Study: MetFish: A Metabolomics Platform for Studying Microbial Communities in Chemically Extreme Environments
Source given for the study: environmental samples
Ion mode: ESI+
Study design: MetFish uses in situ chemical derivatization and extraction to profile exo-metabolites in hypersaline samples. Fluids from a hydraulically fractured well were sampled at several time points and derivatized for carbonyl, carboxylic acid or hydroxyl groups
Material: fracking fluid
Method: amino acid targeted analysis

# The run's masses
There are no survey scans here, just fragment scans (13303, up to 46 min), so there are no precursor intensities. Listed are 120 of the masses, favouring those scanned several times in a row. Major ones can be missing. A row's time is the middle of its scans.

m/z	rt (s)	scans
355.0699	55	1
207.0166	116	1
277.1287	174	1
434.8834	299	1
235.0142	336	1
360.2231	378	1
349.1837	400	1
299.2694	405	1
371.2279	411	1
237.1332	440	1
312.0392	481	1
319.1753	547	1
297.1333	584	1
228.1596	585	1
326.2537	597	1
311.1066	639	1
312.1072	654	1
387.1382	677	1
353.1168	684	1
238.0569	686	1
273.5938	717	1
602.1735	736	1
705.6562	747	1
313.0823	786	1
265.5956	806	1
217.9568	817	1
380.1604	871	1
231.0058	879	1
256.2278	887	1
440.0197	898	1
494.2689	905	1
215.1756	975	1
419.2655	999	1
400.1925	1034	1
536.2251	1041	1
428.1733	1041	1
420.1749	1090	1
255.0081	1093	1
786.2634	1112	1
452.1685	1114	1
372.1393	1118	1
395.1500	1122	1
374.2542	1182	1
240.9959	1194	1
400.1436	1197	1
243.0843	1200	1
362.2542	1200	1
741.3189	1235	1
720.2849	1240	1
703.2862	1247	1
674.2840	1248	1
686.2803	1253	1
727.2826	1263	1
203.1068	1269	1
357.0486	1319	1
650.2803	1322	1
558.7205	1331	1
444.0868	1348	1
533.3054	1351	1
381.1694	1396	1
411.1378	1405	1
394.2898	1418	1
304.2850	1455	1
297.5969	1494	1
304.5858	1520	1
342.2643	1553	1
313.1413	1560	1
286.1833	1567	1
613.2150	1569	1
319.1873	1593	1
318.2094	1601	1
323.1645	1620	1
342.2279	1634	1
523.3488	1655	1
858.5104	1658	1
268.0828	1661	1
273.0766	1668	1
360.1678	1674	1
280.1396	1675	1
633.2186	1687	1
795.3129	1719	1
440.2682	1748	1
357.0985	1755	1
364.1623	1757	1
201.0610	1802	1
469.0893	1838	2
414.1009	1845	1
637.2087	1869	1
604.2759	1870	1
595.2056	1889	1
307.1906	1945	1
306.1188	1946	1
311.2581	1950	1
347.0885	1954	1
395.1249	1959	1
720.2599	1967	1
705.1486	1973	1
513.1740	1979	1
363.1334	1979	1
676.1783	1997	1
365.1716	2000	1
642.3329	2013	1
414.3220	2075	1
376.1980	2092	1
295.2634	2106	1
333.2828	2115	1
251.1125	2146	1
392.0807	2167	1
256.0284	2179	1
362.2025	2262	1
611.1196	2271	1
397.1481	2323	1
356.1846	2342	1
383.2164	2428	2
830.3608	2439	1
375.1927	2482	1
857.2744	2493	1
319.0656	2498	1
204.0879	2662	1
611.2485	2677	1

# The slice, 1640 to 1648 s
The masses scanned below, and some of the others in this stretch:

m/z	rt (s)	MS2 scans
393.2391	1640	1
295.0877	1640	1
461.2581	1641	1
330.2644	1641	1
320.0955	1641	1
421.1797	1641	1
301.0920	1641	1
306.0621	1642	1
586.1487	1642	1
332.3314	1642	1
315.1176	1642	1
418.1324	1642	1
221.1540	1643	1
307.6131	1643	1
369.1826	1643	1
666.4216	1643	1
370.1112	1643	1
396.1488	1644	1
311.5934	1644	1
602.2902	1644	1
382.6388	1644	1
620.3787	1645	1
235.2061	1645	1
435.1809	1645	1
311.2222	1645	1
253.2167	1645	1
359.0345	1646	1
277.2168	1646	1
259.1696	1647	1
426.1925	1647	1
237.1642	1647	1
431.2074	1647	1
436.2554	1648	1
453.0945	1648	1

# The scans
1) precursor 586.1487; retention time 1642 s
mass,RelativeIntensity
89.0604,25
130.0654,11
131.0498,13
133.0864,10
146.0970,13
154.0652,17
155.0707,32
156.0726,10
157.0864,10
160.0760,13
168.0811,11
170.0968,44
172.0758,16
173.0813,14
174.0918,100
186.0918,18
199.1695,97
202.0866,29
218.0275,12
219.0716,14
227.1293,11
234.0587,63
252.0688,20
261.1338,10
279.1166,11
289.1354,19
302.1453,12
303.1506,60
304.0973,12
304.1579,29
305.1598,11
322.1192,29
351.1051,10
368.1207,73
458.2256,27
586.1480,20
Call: Small ions: 146.0970 C10H12N+, 133.0864 C6H13O3+, 130.0654 C9H8N+, 89.0604 C4H9O2+. Possible markers: 89.0604 (polyethylene glycol unit). No confident formula. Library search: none.

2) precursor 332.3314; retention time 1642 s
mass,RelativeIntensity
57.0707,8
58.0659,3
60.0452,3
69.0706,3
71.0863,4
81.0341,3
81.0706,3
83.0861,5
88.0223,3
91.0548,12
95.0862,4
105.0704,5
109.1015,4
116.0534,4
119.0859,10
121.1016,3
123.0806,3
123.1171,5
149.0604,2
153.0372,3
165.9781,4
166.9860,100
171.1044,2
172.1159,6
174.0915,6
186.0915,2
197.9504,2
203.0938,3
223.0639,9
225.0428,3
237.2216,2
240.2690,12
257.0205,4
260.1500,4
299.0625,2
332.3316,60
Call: Ion formula probably C23H42N+. Much of the strong signal is not assigned to this ion.

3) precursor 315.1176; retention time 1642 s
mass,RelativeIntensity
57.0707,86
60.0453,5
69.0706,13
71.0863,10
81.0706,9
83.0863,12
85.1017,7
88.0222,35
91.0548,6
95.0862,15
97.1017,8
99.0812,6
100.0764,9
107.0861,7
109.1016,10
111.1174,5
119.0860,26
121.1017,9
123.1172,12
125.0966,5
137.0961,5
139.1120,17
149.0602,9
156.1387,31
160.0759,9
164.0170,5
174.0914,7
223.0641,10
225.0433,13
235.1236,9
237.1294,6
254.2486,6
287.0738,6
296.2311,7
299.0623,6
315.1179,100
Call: Small ions: 125.0966 C8H13O+, 123.1172 C9H15+, 121.1017 C9H13+, 119.0860 C9H11+, 111.1174 C8H15+, 109.1016 C8H13+, 107.0861 C8H11+, 100.0764 C5H10NO+, 99.0812 C6H11O+, 97.1017 C7H13+, 95.0862 C7H11+, 91.0548 C7H7+, 85.1017 C6H13+, 83.0863 C6H11+, 81.0706 C6H9+, 71.0863 C5H11+, 69.0706 C5H9+, 60.0453 C2H6NO+, 57.0707 C4H9+. Ranked ion formulas (unconfirmed): C17H19N2O2S+, score 0.13. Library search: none.

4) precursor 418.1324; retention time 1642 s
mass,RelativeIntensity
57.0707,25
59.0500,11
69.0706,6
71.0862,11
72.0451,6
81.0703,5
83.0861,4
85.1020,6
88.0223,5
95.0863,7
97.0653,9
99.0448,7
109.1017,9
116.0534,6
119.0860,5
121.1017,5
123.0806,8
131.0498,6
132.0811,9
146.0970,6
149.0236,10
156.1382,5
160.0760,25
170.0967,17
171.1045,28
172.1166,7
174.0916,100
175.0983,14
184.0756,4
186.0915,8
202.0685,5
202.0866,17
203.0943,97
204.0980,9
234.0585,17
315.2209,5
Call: Small ions: 146.0970 C10H12N+, 132.0811 C9H10N+, 119.0860 C9H11+, 109.1017 C8H13+, 99.0448 C5H7O2+, 97.0653 C6H9O+, 95.0863 C7H11+, 85.1020 C6H13+, 72.0451 C3H6NO+, 71.0862 C5H11+, 69.0706 C5H9+, 59.0500 C3H7O+, 57.0707 C4H9+. Ranked ion formulas (unconfirmed): C15H25NNaO11+, score 0.43. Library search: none.

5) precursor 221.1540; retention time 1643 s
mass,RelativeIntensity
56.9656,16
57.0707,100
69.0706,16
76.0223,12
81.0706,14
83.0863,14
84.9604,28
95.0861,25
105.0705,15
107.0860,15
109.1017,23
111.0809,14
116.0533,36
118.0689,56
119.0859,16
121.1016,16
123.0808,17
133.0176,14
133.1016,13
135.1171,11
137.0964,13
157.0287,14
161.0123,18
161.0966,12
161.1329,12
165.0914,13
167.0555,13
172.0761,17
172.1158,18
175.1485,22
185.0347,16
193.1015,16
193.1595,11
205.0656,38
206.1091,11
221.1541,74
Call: Ion formula C14H21O2+; adduct and structure open.
Peak formulas, by exact mass: 57.0707 C4H9+ loss of C10H12O2 | 69.0706 C5H9+ loss of C9H12O2 | 81.0706 C6H9+ loss of C8H12O2 | 83.0863 C6H11+ loss of C8H10O2 | 95.0861 C7H11+ loss of C7H10O2 | 105.0705 C8H9+ loss of C6H12O2 | 107.0860 C8H11+ loss of C6H10O2 | 109.1017 C8H13+ loss of C6H8O2 | 111.0809 C7H11O+ loss of C7H10O | 119.0859 C9H11+ loss of C5H10O2 | 121.1016 C9H13+ loss of C5H8O2 | 123.0808 C8H11O+ loss of C6H10O | 133.1016 C10H13+ loss of C4H8O2 | 135.1171 C10H15+ loss of C4H6O2 | 137.0964 C9H13O+ loss of C5H8O | 161.0966 C11H13O+ loss of C3H8O | 161.1329 C12H17+ loss of C2H4O2 | 165.0914 C10H13O2+ loss of C4H8 | 175.1485 C13H19+ loss of CH2O2 | 193.1595 C13H21O+ loss of CO | 221.1541 C14H21O2+ precursor
Chance of each structure for C14H20O2 [M+H]+: 3,5-Di-tert-butyl-o-benzoquinone, CC(C)(C)C1=CC(=O)C(=O)C(C(C)(C)C)=C1 (0.17) | 2,5,5,9-tetramethyl-6-oxodeca-2,7,9-trienal, C=C(C)C=CC(=O)C(C)(C)CC=C(C)C=O (0.04) | something else (0.79)

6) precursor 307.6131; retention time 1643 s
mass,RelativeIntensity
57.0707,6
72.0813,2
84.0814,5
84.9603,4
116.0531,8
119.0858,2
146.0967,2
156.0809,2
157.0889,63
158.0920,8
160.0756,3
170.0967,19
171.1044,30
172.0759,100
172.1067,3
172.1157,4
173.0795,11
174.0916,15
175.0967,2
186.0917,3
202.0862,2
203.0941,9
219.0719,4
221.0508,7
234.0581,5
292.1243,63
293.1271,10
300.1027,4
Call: Small ions: 57.0707 C4H9+. No confident formula. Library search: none.

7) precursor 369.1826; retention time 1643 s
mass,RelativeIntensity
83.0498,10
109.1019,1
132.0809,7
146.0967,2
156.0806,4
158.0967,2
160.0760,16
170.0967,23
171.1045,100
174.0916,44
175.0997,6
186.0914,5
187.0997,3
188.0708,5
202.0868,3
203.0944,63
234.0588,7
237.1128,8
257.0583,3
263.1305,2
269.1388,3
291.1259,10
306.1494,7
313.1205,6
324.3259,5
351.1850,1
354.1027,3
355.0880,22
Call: Small ions: 132.0809 C9H10N+, 83.0498 C5H7O+. Ranked ion formulas (unconfirmed): C21H25N2O4+, score 0.12. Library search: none.

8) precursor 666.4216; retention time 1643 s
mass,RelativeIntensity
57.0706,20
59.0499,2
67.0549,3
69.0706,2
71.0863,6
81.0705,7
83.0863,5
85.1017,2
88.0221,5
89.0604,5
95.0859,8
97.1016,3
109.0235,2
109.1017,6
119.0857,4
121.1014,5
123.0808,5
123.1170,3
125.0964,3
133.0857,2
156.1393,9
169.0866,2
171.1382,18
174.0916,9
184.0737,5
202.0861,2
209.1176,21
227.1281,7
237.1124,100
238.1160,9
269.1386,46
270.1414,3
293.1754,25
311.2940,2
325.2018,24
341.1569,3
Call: Ranked ion formulas (unconfirmed): C36H60NO10+, score 0.71. Assuming C36H60NO10+: assigned ions: 325.2018 C18H29O5+, 293.1754 C17H25O4+, 269.1386 C14H21O5+, 237.1124 C13H17O4+, 227.1281 C12H19O4+, 209.1176 C12H17O3+, 171.1382 C10H19O2+, 156.1393 C9H18NO+, 123.0808 C8H11O+, 121.1014 C9H13+, 119.0857 C9H11+, 109.1017 C8H13+, 95.0859 C7H11+, 83.0863 C6H11+, 81.0705 C6H9+, 71.0863 C5H11+, 57.0706 C4H9+. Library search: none.

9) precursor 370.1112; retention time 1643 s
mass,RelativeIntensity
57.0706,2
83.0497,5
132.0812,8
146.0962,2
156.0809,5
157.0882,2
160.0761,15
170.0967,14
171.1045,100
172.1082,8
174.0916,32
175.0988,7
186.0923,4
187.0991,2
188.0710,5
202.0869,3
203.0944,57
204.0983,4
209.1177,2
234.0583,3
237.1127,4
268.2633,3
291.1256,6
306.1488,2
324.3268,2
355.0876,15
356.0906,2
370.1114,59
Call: Tentatively (4-acetylphenyl) 5-(dimethylamino)naphthalene-1-sulfonate, CC(=O)c1ccc(OS(=O)(=O)c2cccc3c(N(C)C)cccc23)cc1 or a related isomer (C20H19NO4S, [M+H]+). Class: Naphthalenes.
Peak formulas, by exact mass: 83.0497 C5H7O+ | 132.0812 C9H10N+ | 156.0809 C11H10N+ | 160.0761 C10H10NO+ | 186.0923 C12H12NO+ loss of C8H8O3S | 188.0710 C11H10NO2+ loss of C9H10O2S | 203.0944 C12H13NO2+• | 355.0876 C19H17NO4S+• | 370.1114 C20H20NO4S+ precursor
Chance of each structure for C20H19NO4S [M+H]+: (4-acetylphenyl) 5-(dimethylamino)naphthalene-1-sulfonate, CC(=O)c1ccc(OS(=O)(=O)c2cccc3c(N(C)C)cccc23)cc1 (0.39) | CC(=O)c1cccc(OS(=O)(=O)c2cccc3c(N(C)C)cccc23)c1 (in silico) (0.03) | something else (0.58)

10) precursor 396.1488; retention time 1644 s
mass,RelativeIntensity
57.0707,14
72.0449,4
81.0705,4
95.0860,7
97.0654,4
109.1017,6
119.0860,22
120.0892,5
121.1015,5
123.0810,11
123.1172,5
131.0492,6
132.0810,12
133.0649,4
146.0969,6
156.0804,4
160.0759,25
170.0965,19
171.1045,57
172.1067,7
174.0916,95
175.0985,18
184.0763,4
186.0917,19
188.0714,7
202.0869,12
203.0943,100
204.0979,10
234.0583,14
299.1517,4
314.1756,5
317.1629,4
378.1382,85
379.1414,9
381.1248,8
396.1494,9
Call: Small ions: 146.0969 C10H12N+, 132.0810 C9H10N+, 123.0810 C8H11O+, 119.0860 C9H11+, 109.1017 C8H13+, 95.0860 C7H11+, 57.0707 C4H9+. Ranked ion formulas (unconfirmed): C19H26NO6S+, score 0.24. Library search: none.

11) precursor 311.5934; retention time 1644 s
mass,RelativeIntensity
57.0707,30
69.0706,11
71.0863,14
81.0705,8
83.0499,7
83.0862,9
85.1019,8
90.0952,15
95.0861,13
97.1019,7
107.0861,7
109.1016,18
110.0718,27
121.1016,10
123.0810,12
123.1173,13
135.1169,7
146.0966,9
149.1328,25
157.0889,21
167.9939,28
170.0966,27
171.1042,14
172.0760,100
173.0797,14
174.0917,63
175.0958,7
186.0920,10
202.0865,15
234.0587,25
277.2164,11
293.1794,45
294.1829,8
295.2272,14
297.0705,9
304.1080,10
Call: Small ions: 110.0718 C5H8N3+, 109.1016 C8H13+, 107.0861 C8H11+, 97.1019 C7H13+, 95.0861 C7H11+, 85.1019 C6H13+, 83.0862 C6H11+, 83.0499 C5H7O+, 81.0705 C6H9+, 71.0863 C5H11+, 69.0706 C5H9+, 57.0707 C4H9+. Possible markers: 110.0718 (histidine immonium). No confident formula. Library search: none.

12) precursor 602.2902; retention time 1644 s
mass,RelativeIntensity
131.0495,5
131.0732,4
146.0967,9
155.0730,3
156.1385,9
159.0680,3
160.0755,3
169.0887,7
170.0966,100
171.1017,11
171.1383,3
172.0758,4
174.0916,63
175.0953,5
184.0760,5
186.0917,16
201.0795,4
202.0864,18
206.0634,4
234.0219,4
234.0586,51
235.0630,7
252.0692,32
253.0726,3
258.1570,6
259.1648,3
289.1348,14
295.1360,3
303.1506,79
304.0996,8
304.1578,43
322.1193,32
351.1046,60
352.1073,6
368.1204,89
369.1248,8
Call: Small ions: 146.0967 C10H12N+. Ranked ion formulas (unconfirmed): C31H44N3O7S+, score 0.11. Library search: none.

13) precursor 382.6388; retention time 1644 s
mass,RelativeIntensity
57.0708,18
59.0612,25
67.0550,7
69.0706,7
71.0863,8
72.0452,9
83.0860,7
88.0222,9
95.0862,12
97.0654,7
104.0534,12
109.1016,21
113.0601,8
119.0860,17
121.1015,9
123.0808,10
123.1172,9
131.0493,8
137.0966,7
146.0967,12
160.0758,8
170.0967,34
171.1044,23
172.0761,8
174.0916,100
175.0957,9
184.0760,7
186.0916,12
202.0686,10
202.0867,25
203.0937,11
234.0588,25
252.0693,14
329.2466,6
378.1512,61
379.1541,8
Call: Small ions: 146.0967 C10H12N+, 137.0966 C9H13O+, 123.1172 C9H15+, 123.0808 C8H11O+, 121.1015 C9H13+, 119.0860 C9H11+, 113.0601 C6H9O2+, 109.1016 C8H13+, 97.0654 C6H9O+, 95.0862 C7H11+, 83.0860 C6H11+, 72.0452 C3H6NO+, 71.0863 C5H11+, 69.0706 C5H9+, 67.0550 C5H7+, 59.0612 C2H7N2+, 57.0708 C4H9+. No confident formula. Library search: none.

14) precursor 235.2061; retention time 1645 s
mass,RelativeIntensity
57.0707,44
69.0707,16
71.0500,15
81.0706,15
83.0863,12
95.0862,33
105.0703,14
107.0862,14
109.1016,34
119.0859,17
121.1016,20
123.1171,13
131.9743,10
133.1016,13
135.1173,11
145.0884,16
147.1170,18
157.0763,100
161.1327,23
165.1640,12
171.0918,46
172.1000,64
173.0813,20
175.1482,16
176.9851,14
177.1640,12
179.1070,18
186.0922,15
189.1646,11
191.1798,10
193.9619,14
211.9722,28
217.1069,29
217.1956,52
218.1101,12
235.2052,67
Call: Ion formula C16H27O+; adduct and structure open.
Peak formulas, by exact mass: 57.0707 C4H9+ loss of C12H18O | 69.0707 C5H9+ loss of C11H18O | 71.0500 C4H7O+ loss of C12H20 | 81.0706 C6H9+ loss of C10H18O | 83.0863 C6H11+ loss of C10H16O | 95.0862 C7H11+ loss of C9H16O | 105.0703 C8H9+ loss of C8H18O | 107.0862 C8H11+ loss of C8H16O | 109.1016 C8H13+ loss of C8H14O | 119.0859 C9H11+ loss of C7H16O | 121.1016 C9H13+ loss of C7H14O | 123.1171 C9H15+ loss of C7H12O | 133.1016 C10H13+ loss of C6H14O | 135.1173 C10H15+ loss of C6H12O | 147.1170 C11H15+ loss of C5H12O | 161.1327 C12H17+ loss of C4H10O | 165.1640 C12H21+ loss of C4H6O | 175.1482 C13H19+ loss of C3H8O | 177.1640 C13H21+ loss of C3H6O | 189.1646 C14H21+ loss of C2H6O | 191.1798 C14H23+ loss of C2H4O | 217.1956 C16H25+ loss of H2O | 235.2052 C16H27O+ precursor

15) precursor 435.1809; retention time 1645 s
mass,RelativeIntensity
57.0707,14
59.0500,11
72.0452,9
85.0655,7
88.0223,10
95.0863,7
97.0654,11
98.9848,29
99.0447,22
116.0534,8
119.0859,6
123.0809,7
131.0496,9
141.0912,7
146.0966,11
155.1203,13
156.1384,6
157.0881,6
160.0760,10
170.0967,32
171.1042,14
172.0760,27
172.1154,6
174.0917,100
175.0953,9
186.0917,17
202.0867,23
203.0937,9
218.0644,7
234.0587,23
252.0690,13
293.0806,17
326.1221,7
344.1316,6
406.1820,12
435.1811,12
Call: Small ions: 146.0966 C10H12N+, 123.0809 C8H11O+, 119.0859 C9H11+, 99.0447 C5H7O2+, 97.0654 C6H9O+, 95.0863 C7H11+, 85.0655 C5H9O+, 72.0452 C3H6NO+, 59.0500 C3H7O+, 57.0707 C4H9+. No confident formula. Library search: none.

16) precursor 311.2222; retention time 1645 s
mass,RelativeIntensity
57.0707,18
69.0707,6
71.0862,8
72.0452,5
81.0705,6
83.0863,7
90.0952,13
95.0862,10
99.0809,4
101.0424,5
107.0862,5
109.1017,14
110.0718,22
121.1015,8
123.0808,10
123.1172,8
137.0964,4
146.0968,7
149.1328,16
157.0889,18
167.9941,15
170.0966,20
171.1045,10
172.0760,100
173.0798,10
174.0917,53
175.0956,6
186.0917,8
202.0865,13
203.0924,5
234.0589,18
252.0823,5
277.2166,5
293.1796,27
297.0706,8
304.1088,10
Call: Ion formula probably C18H31O4+. This spectrum alone may not be enough to confirm it. Much of the strong signal is not assigned to this ion.

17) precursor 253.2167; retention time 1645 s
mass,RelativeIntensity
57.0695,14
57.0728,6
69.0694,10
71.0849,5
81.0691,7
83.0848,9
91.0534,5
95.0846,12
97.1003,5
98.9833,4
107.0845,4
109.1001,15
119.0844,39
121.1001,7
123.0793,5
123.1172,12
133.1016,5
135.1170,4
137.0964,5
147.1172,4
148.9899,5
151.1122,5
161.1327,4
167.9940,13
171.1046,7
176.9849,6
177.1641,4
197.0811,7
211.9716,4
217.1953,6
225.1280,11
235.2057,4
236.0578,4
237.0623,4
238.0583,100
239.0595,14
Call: Ion formula probably C16H29O2+. Another ion of the same compound would help confirm this.

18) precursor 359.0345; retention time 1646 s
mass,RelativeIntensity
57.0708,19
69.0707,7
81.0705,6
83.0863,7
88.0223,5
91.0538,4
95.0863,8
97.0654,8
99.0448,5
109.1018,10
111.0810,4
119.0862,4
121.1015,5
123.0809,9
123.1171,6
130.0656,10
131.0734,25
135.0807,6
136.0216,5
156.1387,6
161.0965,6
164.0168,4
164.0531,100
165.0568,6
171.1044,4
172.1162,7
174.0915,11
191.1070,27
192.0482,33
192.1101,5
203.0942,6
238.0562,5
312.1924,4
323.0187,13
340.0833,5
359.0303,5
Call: Ion C17H15N2OS3+, likely [M+H]+ of C17H14N2OS3; structure open. Class: Benzothiazoles. A better scan would help confirm this.
Peak formulas, by exact mass: 69.0707 C5H9+ | 81.0705 C6H9+ | 88.0223 C3H6NS+ | 97.0654 C6H9O+ | 119.0862 C9H11+ | 130.0656 C9H8N+ | 131.0734 C9H9N+• | 135.0807 C9H11O+ | 136.0216 C7H6NS+ | 164.0531 C9H10NS+ loss of C8H5NOS2 | 192.0482 C10H10NOS+ loss of C7H5NS2
Chance of each structure for C17H14N2OS3 [M+H]+: CC(Cn1c(=O)sc2ccccc21)Sc1nc2ccccc2s1 (in silico) (0.10) | O=c1sc2ccccc2n1CCCSc1nc2ccccc2s1 (in silico) (0.04) | something else (0.86)

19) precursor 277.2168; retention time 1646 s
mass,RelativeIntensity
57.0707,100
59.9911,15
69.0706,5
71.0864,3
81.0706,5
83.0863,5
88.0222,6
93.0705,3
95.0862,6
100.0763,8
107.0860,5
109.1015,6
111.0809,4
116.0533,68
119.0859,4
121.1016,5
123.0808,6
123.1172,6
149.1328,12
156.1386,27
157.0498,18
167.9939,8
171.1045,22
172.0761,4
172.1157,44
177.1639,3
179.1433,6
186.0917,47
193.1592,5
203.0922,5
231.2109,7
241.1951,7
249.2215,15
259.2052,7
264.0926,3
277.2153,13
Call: Ion formula C18H29O2+; adduct and structure open. Much of the strong signal is not assigned to this ion.

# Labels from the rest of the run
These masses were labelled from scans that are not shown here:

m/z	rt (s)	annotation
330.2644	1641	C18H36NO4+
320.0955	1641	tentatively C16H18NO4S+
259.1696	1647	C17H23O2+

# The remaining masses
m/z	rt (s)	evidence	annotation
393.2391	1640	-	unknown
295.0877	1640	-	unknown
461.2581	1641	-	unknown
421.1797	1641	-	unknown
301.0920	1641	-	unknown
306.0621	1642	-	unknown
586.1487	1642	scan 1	unknown
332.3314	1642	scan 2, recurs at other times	tentatively C23H42N+ (the spectrum may be mixed) (perhaps background, or a peak's tail)
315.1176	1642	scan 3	unknown
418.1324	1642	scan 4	unknown
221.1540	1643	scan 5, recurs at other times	C14H21O2+ (perhaps background, or a peak's tail)
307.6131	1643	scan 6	unknown
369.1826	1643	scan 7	unknown
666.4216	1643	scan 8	unknown
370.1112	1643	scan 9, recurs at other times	tentatively (4-acetylphenyl) 5-(dimethylamino)naphthalene-1-sulfonate or an isomer, C20H19NO4S [M+H]+ (perhaps background, or a peak's tail)
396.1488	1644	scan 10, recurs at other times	unknown (perhaps background, or a peak's tail)
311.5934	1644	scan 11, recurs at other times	unknown (perhaps background, or a peak's tail)
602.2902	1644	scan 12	unknown
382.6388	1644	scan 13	unknown
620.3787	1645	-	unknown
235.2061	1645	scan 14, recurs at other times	C16H27O+ (perhaps background, or a peak's tail)
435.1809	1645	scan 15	unknown
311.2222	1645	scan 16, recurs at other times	tentatively C18H31O4+ (the spectrum may be mixed) (perhaps background, or a peak's tail)
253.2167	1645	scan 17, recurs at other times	tentatively C16H29O2+ (perhaps background, or a peak's tail)
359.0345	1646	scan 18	probably C17H14N2OS3 [M+H]+
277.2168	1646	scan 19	probably C18H29O2+ (the spectrum may be mixed)
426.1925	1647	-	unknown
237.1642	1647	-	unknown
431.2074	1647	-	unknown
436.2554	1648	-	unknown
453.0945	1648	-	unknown